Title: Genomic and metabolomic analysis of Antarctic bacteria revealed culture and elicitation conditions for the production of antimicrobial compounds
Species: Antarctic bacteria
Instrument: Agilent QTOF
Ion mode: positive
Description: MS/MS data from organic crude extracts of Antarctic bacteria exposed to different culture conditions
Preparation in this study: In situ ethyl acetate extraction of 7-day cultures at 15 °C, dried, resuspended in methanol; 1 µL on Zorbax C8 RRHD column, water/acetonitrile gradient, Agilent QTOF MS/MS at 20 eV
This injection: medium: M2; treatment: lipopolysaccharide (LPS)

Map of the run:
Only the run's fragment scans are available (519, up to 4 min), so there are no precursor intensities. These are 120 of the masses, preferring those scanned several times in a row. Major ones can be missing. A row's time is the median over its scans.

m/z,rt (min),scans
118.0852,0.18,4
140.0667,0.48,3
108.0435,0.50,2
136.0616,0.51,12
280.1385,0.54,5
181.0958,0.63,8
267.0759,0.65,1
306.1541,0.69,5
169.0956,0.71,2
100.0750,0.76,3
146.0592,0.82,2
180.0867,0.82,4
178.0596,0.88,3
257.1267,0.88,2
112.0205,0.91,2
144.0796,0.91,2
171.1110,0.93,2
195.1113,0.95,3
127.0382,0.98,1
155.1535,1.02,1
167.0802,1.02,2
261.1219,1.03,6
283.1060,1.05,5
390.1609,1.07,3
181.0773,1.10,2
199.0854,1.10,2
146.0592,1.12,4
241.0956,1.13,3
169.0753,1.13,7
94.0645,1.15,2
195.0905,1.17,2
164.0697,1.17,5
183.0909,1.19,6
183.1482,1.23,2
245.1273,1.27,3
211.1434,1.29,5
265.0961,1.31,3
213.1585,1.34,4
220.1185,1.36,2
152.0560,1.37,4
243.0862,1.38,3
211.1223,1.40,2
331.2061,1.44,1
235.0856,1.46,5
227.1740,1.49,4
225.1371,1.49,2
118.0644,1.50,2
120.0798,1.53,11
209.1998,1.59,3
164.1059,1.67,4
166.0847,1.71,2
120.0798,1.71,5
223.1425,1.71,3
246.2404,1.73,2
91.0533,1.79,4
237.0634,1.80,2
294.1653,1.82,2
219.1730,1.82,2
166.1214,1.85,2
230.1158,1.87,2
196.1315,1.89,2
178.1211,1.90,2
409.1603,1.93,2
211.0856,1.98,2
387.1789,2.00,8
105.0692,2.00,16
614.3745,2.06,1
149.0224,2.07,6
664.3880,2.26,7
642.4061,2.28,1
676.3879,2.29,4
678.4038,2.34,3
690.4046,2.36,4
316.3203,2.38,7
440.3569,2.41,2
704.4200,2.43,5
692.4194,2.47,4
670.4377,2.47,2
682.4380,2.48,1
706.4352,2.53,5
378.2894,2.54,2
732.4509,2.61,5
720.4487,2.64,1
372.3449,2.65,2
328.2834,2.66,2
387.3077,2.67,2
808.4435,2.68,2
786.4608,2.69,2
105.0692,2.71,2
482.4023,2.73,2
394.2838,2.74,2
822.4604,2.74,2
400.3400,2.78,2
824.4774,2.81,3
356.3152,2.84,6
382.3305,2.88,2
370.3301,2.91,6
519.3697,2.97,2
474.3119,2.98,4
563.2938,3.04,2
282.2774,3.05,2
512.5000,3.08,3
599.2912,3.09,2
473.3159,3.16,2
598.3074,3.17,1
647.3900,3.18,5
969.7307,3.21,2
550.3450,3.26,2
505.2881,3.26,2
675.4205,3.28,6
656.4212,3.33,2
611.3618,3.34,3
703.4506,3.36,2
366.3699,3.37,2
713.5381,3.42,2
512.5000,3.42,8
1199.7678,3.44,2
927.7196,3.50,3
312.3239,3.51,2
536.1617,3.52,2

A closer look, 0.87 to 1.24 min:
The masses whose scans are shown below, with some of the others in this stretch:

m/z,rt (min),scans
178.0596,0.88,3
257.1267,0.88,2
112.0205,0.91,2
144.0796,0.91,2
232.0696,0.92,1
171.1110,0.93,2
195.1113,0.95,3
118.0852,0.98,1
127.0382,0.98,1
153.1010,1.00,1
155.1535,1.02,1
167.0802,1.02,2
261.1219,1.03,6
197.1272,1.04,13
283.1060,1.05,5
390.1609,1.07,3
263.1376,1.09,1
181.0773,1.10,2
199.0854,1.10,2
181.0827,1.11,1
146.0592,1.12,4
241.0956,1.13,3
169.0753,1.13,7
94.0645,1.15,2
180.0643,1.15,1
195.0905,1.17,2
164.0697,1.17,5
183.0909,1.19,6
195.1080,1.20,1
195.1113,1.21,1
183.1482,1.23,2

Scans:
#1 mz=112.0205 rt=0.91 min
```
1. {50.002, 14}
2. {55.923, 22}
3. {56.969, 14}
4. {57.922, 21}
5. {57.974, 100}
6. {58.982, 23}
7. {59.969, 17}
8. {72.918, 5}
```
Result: Reads as inorganic or metal-containing ion.

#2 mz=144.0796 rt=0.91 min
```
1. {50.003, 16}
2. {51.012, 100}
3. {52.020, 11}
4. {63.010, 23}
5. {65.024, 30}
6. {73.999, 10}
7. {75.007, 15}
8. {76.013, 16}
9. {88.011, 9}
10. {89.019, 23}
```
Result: Composition C10H10N+; not identified further. A better scan would help confirm this.

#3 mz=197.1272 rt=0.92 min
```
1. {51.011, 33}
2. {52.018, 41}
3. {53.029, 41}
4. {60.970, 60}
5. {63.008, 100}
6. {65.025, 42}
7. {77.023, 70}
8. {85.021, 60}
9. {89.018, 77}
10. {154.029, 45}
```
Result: Ion formula probably C10H17N2O2+. This ion alone may not settle the call. Some main peaks are unassigned, so the spectrum may be mixed.

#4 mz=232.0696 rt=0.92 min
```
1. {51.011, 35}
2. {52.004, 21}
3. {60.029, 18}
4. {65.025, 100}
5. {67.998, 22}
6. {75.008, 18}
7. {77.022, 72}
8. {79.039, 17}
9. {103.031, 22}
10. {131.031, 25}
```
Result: Low-mass fragments fit 79.039 C2H7O3+, 77.022 C2H5O3+, 75.008 C2H3O3+. Tentative formulas, best first: C11H10N3O3+ 0.12.

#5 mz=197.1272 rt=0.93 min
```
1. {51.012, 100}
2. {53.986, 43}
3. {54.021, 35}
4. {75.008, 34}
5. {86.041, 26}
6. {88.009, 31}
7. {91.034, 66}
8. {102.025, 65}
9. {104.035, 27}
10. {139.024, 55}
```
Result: Ion formula probably C10H17N2O2+. This ion alone may not settle the call. Some main peaks are unassigned, so the spectrum may be mixed.

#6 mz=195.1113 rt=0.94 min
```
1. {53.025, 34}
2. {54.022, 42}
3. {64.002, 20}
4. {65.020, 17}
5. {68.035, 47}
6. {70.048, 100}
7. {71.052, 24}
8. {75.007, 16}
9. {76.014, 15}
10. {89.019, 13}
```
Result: Ion formula probably C10H15N2O2+. A better scan would help confirm this. Some main peaks are unassigned, so the spectrum may be mixed.

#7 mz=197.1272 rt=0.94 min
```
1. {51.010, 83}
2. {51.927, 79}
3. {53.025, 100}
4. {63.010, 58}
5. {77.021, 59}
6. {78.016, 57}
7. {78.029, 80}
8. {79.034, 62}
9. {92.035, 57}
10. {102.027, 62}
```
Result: Composition C10H17N2O2+; not identified further. A better scan would help confirm this. Some main peaks are unassigned, so the spectrum may be mixed.

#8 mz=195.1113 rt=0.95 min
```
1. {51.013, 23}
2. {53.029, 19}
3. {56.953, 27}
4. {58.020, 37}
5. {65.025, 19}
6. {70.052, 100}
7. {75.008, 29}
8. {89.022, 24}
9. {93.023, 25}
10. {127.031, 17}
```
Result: Ion formula probably C10H15N2O2+. A better scan would help confirm this. Some main peaks are unassigned, so the spectrum may be mixed.

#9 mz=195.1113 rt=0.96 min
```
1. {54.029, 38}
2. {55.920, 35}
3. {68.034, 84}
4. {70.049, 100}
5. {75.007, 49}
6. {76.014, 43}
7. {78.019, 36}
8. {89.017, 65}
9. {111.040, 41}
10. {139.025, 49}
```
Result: Ion formula probably C10H15N2O2+. A better scan would help confirm this. Some main peaks are unassigned, so the spectrum may be mixed.

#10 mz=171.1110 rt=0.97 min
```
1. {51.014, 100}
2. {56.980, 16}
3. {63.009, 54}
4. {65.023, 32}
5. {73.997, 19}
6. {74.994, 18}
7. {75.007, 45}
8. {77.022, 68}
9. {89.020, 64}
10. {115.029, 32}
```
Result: Ion formula probably C8H15N2O2+. A better scan would help confirm this. Some main peaks are unassigned, so the spectrum may be mixed.

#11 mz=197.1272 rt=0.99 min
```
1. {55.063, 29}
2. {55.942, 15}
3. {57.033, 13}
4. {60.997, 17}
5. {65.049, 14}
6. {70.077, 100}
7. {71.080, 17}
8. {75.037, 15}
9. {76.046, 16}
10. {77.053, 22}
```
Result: Ion formula probably C10H17N2O2+. A better scan would help confirm this. Some main peaks are unassigned, so the spectrum may be mixed.

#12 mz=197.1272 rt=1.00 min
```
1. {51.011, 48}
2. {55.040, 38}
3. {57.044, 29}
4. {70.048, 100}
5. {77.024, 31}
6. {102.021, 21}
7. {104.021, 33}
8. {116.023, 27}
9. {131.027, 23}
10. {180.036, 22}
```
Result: Ion formula probably C10H17N2O2+. A better scan would help confirm this. Some main peaks are unassigned, so the spectrum may be mixed.

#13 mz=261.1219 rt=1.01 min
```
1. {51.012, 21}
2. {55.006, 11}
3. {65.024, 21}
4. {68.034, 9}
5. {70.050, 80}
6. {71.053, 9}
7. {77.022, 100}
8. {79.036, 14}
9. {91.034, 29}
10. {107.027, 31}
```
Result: Composition C14H17N2O3+; not identified further. A better scan would help confirm this.

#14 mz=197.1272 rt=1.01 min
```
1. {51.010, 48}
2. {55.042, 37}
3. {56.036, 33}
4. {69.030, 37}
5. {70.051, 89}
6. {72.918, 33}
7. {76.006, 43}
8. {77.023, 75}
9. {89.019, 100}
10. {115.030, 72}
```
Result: Ion formula probably C10H17N2O2+. A better scan would help confirm this. Some main peaks are unassigned, so the spectrum may be mixed.

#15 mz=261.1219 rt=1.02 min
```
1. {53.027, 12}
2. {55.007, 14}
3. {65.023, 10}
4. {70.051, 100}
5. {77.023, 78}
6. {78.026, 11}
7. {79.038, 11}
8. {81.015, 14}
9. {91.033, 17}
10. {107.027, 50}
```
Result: Composition C14H17N2O3+; not identified further. A better scan would help confirm this.

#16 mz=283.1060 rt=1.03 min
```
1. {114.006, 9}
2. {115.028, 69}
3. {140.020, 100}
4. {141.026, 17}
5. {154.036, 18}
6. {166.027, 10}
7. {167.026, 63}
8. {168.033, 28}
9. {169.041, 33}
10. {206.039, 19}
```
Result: Ion C16H15N2O3+, likely [M+H]+ of C16H14N2O3; structure open. Likely class: Harmala alkaloids. A better scan would help confirm this.

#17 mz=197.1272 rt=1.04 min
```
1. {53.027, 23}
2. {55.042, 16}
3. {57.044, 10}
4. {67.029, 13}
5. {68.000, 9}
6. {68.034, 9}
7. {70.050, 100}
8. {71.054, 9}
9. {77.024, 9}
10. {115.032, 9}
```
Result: Ion formula probably C10H17N2O2+. A better scan would help confirm this. Some main peaks are unassigned, so the spectrum may be mixed.

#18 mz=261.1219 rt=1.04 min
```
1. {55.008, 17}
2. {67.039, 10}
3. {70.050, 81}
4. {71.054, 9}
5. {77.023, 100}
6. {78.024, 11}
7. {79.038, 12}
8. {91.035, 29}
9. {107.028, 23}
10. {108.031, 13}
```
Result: Composition C14H17N2O3+; not identified further. A better scan would help confirm this.

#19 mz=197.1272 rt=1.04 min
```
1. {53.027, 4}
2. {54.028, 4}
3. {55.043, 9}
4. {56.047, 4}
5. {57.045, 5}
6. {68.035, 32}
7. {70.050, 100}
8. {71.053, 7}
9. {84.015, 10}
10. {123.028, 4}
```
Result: Ion formula probably C10H17N2O2+. A better scan would help confirm this. Some main peaks are unassigned, so the spectrum may be mixed.

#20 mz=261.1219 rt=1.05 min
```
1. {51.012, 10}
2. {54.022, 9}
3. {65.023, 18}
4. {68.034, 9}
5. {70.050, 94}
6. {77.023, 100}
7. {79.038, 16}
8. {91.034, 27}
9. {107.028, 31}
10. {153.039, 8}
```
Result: Composition C14H17N2O3+; not identified further. A better scan would help confirm this.

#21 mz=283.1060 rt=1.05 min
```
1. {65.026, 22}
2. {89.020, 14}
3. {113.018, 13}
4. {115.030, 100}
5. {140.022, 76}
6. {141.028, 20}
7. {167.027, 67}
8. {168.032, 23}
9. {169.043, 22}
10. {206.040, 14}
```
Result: Ion C16H15N2O3+, likely [M+H]+ of C16H14N2O3; structure open. A better scan would help confirm this.
Fragment ions:
- 141.028: C5H5N2O3+

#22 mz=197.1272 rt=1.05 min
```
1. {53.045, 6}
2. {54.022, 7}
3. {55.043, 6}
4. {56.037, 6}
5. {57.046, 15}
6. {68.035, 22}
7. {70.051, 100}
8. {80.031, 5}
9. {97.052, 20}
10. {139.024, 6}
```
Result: Ion formula probably C10H17N2O2+. Likely class: Carboxylic acids and derivatives. A better scan would help confirm this.
Fragment ions:
- 57.046: C2H5N2+
Chance of each structure for C10H16N2O2 [M+H]+:
- 0.12 2-(pyrrolidine-1-carbonyl)pyrrolidine-1-carbaldehyde, O=CN1CCCC1C(=O)N1CCCC1
- 0.88 none of these

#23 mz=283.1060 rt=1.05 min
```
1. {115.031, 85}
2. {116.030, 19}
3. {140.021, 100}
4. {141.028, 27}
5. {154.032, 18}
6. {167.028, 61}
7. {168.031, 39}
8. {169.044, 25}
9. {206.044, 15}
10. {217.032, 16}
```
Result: Composition C16H15N2O3+; not identified further. A better scan would help confirm this. Some main peaks are unassigned, so the spectrum may be mixed.

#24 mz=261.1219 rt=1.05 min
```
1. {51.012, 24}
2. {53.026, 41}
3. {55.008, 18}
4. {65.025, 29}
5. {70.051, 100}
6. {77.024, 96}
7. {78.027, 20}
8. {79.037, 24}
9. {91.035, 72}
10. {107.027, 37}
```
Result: Composition C14H17N2O3+; not identified further. A better scan would help confirm this.
Fragment ions:
- 77.024: C2H5O3+
- 79.037: C2H7O3+

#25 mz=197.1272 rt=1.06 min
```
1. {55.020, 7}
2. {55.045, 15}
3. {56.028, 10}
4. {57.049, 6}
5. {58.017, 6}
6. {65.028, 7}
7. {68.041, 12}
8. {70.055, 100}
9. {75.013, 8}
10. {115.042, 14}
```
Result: Ion formula probably C10H17N2O2+. A better scan would help confirm this. Some main peaks are unassigned, so the spectrum may be mixed.

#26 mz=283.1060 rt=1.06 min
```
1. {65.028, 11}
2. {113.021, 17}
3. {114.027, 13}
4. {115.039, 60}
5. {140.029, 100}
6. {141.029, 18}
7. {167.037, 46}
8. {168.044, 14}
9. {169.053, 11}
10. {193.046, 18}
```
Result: Composition C16H15N2O3+; not identified further. A better scan would help confirm this. Some main peaks are unassigned, so the spectrum may be mixed.

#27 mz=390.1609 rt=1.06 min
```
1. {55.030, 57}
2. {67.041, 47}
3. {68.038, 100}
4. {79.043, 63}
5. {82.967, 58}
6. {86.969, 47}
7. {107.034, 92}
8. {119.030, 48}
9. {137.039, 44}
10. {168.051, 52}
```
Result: Ion formula probably C17H25N3NaO6+. This ion alone may not settle the call.
Fragment ions:
- 55.030: C2H3N2+
- 107.034: C3H7O4+
- 168.051: C4H10NO6+

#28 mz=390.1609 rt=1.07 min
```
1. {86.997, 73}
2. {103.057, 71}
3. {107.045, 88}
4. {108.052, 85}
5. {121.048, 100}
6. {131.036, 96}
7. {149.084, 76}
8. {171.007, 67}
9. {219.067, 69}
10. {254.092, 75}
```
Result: Ion formula probably C17H25N3NaO6+. This ion alone may not settle the call.
Fragment ions:
- 86.997: C3N2Na+
- 108.052: C3H7N3Na+
- 254.092: C14H12N3O2+

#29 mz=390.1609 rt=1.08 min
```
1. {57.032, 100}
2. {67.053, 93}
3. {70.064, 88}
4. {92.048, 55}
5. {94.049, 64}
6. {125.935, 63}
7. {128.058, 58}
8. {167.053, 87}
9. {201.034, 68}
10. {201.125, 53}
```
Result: Ion formula probably C17H25N3NaO6+. This ion alone may not settle the call.
Fragment ions:
- 70.064: C4H8N+
- 94.049: C2H8NO3+

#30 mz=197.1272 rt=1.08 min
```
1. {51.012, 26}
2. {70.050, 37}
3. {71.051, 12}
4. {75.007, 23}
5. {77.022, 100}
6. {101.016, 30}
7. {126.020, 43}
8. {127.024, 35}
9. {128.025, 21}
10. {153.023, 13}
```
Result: Ion formula probably C10H17N2O2+. A better scan would help confirm this. Some main peaks are unassigned, so the spectrum may be mixed.

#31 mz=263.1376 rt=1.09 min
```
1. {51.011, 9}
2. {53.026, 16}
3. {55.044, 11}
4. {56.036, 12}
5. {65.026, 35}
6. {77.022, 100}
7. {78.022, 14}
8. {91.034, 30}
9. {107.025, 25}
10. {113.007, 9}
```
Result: Ion C14H19N2O3+, likely [M+H]+ of C14H18N2O3; structure open. A better scan would help confirm this.
Fragment ions:
- 77.022: C2H5O3+
- 107.025: C5H3N2O+

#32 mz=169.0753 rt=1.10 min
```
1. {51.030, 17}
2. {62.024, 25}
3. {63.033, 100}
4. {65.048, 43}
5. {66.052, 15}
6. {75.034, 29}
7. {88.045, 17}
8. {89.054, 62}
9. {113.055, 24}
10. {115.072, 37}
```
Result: Composition C11H9N2+; not identified further. A better scan would help confirm this. Some main peaks are unassigned, so the spectrum may be mixed.

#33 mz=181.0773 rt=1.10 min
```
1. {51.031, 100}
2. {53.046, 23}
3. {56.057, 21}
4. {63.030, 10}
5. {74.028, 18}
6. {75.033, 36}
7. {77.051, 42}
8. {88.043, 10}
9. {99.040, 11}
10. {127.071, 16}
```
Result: Composition C12H9N2+; not identified further. A better scan would help confirm this. Some main peaks are unassigned, so the spectrum may be mixed.

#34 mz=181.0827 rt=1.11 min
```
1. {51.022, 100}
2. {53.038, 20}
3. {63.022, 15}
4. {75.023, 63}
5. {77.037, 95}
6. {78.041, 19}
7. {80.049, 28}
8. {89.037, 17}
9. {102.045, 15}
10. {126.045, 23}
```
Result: No annotation.

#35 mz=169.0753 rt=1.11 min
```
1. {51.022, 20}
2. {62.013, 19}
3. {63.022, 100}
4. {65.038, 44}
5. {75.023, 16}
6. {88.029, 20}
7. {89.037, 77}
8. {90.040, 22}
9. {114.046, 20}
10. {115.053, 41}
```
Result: Tentatively Norharman, c1ccc2c(c1)[nH]c1cnccc12 (C11H8N2, [M+H]+).
Fragment ions:
- 51.022: C4H3+
- 63.022: C5H3+
- 65.038: C5H5+
- 89.037: C7H5+ (C4H4N2 lost)
- 115.053: C9H7+ (C2H2N2 lost)
Chance of each structure for C11H8N2 [M+H]+:
- 0.53 Norharman, c1ccc2c(c1)[nH]c1cnccc12
- 0.04 C1=Cc2c[nH]c3cccc(c23)C=N1
- 0.43 none of these

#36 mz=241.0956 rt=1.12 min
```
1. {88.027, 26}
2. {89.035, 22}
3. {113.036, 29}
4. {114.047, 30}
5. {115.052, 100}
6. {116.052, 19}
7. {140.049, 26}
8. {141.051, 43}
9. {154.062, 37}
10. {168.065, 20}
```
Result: Unassigned.

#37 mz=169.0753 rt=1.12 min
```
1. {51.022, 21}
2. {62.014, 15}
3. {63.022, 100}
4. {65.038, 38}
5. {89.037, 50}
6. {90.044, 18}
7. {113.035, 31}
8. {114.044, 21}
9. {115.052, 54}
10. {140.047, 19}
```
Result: Tentatively Norharman, c1ccc2c(c1)[nH]c1cnccc12 (C11H8N2, [M+H]+).
Fragment ions:
- 51.022: C4H3+
- 63.022: C5H3+
- 65.038: C5H5+
- 89.037: C7H5+ (C4H4N2 lost)
Chance of each structure for C11H8N2 [M+H]+:
- 0.53 Norharman, c1ccc2c(c1)[nH]c1cnccc12
- 0.04 C1=Cc2c[nH]c3cccc(c23)C=N1
- 0.43 none of these

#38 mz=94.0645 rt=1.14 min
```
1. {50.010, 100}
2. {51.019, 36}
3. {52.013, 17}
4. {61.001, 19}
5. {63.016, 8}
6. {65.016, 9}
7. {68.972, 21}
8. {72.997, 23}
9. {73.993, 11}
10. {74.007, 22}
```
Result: Composition C6H8N+; not identified further. A better scan would help confirm this. Some main peaks are unassigned, so the spectrum may be mixed.

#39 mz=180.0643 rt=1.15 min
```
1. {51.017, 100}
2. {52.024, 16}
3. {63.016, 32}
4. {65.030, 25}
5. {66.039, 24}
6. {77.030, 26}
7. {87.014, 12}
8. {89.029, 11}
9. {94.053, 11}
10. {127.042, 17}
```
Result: Composition C9H10NO3+; not identified further. A better scan would help confirm this. Some main peaks are unassigned, so the spectrum may be mixed.

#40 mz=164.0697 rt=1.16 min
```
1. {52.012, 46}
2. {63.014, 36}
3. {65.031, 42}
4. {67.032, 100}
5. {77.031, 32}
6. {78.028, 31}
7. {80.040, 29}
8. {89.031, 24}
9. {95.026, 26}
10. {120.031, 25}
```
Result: Ion formula probably C9H10NO2+. A better scan would help confirm this. Some main peaks are unassigned, so the spectrum may be mixed.

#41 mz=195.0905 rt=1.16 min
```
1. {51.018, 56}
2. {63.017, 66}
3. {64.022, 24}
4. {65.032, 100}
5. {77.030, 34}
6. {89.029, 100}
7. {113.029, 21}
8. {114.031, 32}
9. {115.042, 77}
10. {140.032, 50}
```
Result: Composition C13H11N2+; not identified further. A better scan would help confirm this. Some main peaks are unassigned, so the spectrum may be mixed.

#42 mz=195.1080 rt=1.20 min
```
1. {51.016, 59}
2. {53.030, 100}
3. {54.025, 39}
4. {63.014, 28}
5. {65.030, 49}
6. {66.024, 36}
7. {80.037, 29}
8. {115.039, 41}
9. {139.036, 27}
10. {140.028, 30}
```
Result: Not annotated.

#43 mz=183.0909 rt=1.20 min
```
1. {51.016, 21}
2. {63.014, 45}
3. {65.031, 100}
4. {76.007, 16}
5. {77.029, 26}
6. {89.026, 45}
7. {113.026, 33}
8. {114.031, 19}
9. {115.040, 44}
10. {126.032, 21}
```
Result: Ion formula probably C12H11N2+. A better scan would help confirm this. Some main peaks are unassigned, so the spectrum may be mixed.

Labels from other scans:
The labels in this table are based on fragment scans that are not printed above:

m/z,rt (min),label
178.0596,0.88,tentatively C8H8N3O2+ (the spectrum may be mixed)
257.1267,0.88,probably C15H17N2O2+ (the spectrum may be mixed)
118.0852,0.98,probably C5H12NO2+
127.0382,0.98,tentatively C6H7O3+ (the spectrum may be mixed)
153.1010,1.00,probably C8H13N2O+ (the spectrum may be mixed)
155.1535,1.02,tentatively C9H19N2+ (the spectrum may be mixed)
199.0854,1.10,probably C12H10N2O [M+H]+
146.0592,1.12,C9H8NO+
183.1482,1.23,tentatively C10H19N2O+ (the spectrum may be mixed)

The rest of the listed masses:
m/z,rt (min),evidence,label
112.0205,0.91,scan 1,probably an inorganic or metal-containing ion
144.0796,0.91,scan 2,probably C10H10N+
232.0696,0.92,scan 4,no label
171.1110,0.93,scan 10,tentatively C8H15N2O2+ (the spectrum may be mixed)
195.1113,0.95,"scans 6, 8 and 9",tentatively C10H15N2O2+ (the spectrum may be mixed)
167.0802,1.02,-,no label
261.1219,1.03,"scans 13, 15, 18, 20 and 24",probably C14H17N2O3+
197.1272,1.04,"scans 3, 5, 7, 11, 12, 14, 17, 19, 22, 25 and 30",tentatively C10H17N2O2+ (the spectrum may be mixed)
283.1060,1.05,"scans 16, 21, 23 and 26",probably C16H14N2O3 [M+H]+
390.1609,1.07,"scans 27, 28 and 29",tentatively C17H25N3NaO6+
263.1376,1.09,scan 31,probably C14H18N2O3 [M+H]+
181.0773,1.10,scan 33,probably C12H9N2+ (the spectrum may be mixed)
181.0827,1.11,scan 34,no label
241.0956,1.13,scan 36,no label
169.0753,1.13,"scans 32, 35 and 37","tentatively Norharman, C11H8N2 [M+H]+"
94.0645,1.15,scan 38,probably C6H8N+ (the spectrum may be mixed)
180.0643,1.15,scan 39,probably C9H10NO3+ (the spectrum may be mixed)
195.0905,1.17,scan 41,probably C13H11N2+ (the spectrum may be mixed)
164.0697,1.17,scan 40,tentatively C9H10NO2+ (the spectrum may be mixed)
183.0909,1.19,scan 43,tentatively C12H11N2+ (the spectrum may be mixed)
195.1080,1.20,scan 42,no label
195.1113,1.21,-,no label